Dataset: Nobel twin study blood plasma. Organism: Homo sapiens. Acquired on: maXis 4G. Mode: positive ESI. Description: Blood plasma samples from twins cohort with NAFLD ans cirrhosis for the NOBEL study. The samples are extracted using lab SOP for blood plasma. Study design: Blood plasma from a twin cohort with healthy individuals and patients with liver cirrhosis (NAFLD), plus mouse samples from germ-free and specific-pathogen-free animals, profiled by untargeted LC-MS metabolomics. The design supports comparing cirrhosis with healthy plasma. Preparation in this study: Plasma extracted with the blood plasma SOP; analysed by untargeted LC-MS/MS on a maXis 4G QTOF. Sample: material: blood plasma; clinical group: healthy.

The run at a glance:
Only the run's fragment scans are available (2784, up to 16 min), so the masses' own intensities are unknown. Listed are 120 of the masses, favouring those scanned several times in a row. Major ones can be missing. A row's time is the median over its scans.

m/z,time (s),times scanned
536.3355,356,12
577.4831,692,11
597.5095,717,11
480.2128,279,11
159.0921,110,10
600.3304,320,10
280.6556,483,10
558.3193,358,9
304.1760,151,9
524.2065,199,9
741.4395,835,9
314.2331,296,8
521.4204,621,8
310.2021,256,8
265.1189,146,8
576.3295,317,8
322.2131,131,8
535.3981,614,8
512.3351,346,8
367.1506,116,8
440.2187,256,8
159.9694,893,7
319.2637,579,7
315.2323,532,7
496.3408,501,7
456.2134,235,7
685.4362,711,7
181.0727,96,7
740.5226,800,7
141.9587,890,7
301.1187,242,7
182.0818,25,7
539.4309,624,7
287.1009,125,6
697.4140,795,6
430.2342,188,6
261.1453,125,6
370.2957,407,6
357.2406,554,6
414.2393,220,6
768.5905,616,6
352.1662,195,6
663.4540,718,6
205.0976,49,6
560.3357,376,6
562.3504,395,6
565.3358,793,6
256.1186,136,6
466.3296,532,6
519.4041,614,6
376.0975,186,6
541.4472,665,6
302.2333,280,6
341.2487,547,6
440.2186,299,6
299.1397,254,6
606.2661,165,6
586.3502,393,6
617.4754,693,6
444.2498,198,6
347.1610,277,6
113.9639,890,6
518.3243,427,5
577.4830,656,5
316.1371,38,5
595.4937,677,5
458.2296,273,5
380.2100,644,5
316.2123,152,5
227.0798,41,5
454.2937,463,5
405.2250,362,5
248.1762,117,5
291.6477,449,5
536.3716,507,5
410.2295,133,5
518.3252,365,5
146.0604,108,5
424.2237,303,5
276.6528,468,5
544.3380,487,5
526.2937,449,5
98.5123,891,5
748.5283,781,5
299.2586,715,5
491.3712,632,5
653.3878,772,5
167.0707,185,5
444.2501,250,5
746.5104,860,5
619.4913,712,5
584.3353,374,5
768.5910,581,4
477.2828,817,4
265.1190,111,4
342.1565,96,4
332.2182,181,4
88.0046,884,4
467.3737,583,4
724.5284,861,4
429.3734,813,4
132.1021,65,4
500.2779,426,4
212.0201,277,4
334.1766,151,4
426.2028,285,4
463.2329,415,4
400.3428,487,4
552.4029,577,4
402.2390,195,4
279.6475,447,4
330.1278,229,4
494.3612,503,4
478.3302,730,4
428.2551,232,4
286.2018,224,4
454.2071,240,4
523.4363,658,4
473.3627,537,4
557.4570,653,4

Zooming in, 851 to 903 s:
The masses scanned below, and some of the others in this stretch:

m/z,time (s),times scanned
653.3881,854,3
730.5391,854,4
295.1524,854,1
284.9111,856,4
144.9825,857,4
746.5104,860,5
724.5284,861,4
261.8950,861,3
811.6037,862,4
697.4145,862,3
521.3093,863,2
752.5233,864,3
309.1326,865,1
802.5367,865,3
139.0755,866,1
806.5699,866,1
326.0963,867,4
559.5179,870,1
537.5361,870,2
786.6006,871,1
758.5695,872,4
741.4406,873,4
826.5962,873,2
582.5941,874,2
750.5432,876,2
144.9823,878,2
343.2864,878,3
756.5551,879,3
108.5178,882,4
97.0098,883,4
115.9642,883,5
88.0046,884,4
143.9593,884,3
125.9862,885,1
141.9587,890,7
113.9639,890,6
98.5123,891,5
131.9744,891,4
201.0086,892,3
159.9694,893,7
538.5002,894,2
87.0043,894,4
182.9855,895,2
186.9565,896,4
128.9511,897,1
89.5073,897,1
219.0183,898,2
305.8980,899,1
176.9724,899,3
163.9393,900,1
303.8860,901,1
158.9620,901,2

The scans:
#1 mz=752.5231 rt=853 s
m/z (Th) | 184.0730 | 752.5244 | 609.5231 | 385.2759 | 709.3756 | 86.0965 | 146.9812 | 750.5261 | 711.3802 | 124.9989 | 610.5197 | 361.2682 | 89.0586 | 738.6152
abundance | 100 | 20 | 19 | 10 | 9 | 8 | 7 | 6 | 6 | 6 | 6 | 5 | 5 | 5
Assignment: Ion formula C40H76NNaO8P+; adduct and structure open. This ion alone may not settle the call. (p = 0.93).
Peak formulas, by exact mass:
- 86.0965: C5H12N+
- 146.9812: C2H5NaO4P+
- 752.5244: C40H76NNaO8P+ (precursor)

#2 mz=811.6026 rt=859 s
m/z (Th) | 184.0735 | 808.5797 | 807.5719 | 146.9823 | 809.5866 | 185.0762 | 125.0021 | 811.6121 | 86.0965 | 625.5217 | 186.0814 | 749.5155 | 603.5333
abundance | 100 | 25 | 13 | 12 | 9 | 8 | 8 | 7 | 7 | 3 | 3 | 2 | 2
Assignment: Likely the lipid PC 38:4 (C46H84NO8P, [M+H]+). The selected precursor is its M+1 isotope peak. (p = 0.80)

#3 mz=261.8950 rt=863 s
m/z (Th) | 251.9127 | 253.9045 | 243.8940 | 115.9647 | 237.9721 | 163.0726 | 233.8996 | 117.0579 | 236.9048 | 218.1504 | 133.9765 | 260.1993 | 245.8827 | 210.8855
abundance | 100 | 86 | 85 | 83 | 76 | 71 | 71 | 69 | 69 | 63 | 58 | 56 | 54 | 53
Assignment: Reads as inorganic or metal-containing ion. (p = 0.65)

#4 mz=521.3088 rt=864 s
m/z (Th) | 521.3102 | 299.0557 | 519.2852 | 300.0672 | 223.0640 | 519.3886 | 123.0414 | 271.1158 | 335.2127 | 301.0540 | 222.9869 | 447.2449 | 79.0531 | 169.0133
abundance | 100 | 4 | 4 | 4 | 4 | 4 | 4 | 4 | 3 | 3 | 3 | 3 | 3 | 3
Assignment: Reads as siloxane background ion. This scan alone may not settle the call. (p = 0.93)

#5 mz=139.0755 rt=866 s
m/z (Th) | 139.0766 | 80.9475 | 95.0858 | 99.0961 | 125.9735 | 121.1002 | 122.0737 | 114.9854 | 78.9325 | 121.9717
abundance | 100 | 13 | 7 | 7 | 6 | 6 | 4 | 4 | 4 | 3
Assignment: Tentative composition C8H11O2+.

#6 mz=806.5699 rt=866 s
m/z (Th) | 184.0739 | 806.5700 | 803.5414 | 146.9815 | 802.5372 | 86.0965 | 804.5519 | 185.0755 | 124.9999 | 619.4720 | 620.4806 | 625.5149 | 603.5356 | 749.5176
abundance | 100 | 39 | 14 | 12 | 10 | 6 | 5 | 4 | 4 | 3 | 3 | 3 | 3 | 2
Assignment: C46H81NO8P+; most likely C46H80NO8P as [M+H]+. No structure assigned. (p = 0.89).
Peak formulas, by exact mass:
- 86.0965: C5H12N+
- 124.9999: C2H6O4P+
- 184.0739: C5H15NO4P+
- 806.5700: C46H81NO8P+ (precursor)

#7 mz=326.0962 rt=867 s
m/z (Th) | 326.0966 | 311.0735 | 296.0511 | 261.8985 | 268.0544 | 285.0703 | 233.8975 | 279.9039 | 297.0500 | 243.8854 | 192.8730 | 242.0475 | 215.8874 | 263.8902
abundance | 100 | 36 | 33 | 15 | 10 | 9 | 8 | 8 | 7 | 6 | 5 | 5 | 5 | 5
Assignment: Tentative composition C17H16N3O2S+.

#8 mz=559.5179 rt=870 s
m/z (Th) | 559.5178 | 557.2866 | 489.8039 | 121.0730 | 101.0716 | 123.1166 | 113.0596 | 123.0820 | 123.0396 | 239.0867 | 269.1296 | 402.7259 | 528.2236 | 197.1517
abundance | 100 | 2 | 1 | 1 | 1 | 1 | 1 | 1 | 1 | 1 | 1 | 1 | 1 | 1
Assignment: Ion formula C34H68N2NaO2+; adduct and structure open. This ion alone may not settle the call.

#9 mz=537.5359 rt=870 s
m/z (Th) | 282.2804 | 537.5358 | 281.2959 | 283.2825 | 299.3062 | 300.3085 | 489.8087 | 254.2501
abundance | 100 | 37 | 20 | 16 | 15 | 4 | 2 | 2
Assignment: Tentatively N-[2-(hexadecanoylamino)ethyl]hexadecanamide, CCCCCCCCCCCCCCCC(=O)NCCNC(=O)CCCCCCCCCCCCCCC or a related isomer (C34H68N2O2, [M+H]+). (p = 0.68).
Peak formulas, by exact mass:
- 281.2959: C18H37N2+
- 282.2804: C18H36NO+
- 299.3062: C18H39N2O+
- 537.5358: C34H69N2O2+ (precursor)

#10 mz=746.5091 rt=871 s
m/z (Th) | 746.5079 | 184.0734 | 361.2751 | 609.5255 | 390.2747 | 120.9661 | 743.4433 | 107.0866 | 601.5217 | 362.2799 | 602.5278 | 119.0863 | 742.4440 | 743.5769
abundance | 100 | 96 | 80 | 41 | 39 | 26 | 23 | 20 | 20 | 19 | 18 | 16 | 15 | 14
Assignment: Tentative composition C41H74NNaO7P+. This ion alone may not settle the call. (p = 0.85).
Peak formulas, by exact mass:
- 107.0866: C8H11+
- 119.0863: C9H11+
- 361.2751: C23H37O3+
- 390.2747: C18H42NNaO4P+
- 601.5217: C39H69O4+ loss of C2H5NNaO3P
- 746.5079: C41H74NNaO7P+ (precursor)

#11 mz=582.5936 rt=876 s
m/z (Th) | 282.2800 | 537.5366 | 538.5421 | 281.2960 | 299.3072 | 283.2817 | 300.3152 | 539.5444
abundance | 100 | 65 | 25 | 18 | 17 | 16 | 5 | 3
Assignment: [M+NH4]+ of C36H72N2O2; probably N-[2-(hexadecanoylamino)ethyl]octadecanamide, CCCCCCCCCCCCCCCCCC(=O)NCCNC(=O)CCCCCCCCCCCCCCC or a near isomer. (p = 0.70).
Peak formulas, by exact mass:
- 281.2960: C18H37N2+
- 282.2800: C18H36NO+
- 537.5366: C34H69N2O2+ loss of C2H7N

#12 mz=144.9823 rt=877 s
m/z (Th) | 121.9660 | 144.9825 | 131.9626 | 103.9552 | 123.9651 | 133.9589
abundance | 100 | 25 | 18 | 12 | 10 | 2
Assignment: Reads as inorganic or metal-containing ion. (p = 0.80)

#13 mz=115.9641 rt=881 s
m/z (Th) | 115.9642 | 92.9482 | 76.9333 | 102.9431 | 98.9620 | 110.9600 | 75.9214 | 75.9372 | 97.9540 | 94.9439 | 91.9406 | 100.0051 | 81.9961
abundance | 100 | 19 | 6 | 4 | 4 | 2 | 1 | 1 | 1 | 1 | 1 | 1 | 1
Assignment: Reads as inorganic or metal-containing ion. (p = 0.80)

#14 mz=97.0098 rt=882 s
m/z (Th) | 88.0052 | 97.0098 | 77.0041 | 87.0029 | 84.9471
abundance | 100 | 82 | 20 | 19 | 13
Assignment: Ion formula C2H3F2O2+; adduct and structure open. This scan alone may not settle the call.

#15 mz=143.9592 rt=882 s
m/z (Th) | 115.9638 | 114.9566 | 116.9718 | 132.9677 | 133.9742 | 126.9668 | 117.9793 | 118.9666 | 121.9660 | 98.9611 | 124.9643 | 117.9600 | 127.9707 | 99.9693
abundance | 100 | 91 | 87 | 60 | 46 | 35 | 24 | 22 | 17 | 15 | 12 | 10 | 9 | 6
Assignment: Reads as inorganic or metal-containing ion. (p = 0.80)

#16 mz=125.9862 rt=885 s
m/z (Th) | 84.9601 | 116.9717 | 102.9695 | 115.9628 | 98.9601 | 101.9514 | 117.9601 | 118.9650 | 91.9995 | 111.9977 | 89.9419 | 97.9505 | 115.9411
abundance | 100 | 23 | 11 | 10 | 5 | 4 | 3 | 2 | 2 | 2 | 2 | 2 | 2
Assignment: Reads as inorganic or metal-containing ion. (p = 0.80)

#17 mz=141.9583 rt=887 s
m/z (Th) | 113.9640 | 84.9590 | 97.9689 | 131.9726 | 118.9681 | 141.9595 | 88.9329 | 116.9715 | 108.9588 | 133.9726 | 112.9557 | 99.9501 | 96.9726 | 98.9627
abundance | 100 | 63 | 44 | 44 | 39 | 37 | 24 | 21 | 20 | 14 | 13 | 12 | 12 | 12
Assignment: Reads as inorganic or metal-containing ion. (p = 0.65)

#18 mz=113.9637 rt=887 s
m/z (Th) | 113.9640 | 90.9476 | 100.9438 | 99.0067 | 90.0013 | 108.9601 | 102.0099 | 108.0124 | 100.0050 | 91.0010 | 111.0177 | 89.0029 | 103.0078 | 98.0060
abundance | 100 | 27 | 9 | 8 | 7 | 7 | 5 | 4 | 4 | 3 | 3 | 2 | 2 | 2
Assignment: Reads as inorganic or metal-containing ion. (p = 0.80)

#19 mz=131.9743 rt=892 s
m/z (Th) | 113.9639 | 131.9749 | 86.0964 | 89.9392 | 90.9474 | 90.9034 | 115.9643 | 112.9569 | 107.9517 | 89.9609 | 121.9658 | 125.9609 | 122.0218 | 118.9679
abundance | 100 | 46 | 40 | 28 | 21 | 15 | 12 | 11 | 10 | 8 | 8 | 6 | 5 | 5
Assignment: Reads as inorganic or metal-containing ion. (p = 0.80)

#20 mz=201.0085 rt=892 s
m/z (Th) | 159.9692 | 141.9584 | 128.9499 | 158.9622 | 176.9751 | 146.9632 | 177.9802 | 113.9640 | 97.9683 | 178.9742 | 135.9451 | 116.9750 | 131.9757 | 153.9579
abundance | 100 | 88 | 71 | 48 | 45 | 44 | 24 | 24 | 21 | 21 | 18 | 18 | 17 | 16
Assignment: Reads as inorganic or metal-containing ion. (p = 0.80)

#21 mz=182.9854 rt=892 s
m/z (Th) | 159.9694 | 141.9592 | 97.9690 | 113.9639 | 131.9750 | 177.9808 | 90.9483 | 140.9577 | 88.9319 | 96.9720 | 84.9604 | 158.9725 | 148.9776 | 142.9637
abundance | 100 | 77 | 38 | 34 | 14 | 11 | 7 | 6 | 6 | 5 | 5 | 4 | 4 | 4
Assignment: Reads as inorganic or metal-containing ion. (p = 0.80)

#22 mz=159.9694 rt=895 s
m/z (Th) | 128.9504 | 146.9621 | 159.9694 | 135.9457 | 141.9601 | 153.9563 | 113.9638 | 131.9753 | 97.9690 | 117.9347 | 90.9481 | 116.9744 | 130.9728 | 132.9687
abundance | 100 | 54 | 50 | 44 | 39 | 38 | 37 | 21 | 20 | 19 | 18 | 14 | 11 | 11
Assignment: Reads as inorganic or metal-containing ion. (p = 0.80)

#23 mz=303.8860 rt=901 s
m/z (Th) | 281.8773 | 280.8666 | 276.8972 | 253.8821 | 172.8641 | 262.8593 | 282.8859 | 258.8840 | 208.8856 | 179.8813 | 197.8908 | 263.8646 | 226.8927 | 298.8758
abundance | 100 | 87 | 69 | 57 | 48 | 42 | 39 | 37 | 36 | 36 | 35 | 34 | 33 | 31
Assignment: Reads as inorganic or metal-containing ion. (p = 0.65)

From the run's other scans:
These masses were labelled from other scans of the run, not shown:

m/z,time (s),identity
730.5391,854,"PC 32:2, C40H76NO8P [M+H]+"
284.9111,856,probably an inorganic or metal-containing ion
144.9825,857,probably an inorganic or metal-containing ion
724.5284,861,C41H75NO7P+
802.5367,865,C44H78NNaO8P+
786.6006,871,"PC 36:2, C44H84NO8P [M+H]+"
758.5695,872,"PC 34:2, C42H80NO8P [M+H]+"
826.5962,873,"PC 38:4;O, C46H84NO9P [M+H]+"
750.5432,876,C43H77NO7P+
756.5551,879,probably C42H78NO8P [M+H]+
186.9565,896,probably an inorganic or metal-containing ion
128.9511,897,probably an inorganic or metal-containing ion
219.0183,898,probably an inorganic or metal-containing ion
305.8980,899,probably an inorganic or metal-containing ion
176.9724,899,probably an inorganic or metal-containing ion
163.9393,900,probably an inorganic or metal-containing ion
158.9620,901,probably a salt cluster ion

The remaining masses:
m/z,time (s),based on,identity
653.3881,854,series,"likely a PEG-type polymer or detergent, in a series 44.026 Da apart in neutral mass"
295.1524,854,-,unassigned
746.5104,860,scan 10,tentatively C41H74NNaO7P+
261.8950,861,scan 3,probably an inorganic or metal-containing ion
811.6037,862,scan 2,perhaps an isotope peak of C46H85NO8P+
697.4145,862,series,"likely a PEG-type polymer or detergent, in a series 44.026 Da apart in neutral mass"
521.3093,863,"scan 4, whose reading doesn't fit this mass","likely a PEG-type polymer or detergent, in a series 44.026 Da apart in neutral mass"
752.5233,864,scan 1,probably C40H76NNaO8P+
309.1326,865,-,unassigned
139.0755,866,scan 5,tentatively C8H11O2+
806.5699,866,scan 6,probably C46H80NO8P [M+H]+
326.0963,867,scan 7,tentatively C17H16N3O2S+
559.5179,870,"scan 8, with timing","probably [M+Na]+ of the molecule that gives 537.5361 (tentatively N-[2-(hexadecanoylamino)ethyl]hexadecanamide or an isomer), usually a lab contaminant"
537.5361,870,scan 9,"tentatively N-[2-(hexadecanoylamino)ethyl]hexadecanamide or an isomer, C34H68N2O2 [M+H]+, usually a lab contaminant"
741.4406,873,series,"likely a PEG-type polymer or detergent, in a series 44.026 Da apart in neutral mass"
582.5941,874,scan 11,"likely N-[2-(hexadecanoylamino)ethyl]octadecanamide or an isomer, C36H72N2O2 [M+NH4]+, usually a lab contaminant"
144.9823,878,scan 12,probably an inorganic or metal-containing ion
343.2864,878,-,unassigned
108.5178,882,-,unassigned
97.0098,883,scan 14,probably C2H3F2O2+
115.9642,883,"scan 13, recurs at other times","probably an inorganic or metal-containing ion (perhaps background, or a peak's tail)"
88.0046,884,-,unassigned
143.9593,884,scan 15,probably an inorganic or metal-containing ion
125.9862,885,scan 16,probably an inorganic or metal-containing ion
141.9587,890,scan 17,probably an inorganic or metal-containing ion
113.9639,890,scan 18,probably an inorganic or metal-containing ion
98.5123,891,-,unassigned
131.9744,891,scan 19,probably an inorganic or metal-containing ion
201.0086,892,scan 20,probably an inorganic or metal-containing ion
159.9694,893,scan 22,probably an inorganic or metal-containing ion
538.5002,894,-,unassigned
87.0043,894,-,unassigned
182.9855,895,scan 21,probably an inorganic or metal-containing ion
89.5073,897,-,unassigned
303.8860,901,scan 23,probably an inorganic or metal-containing ion

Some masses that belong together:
- At 870 s, 2 masses probably come from one molecule, tentatively N-[2-(hexadecanoylamino)ethyl]hexadecanamide or an isomer (C34H68N2O2), usually a lab contaminant: 537.5361 [M+H]+ and 559.5179 [M+Na]+.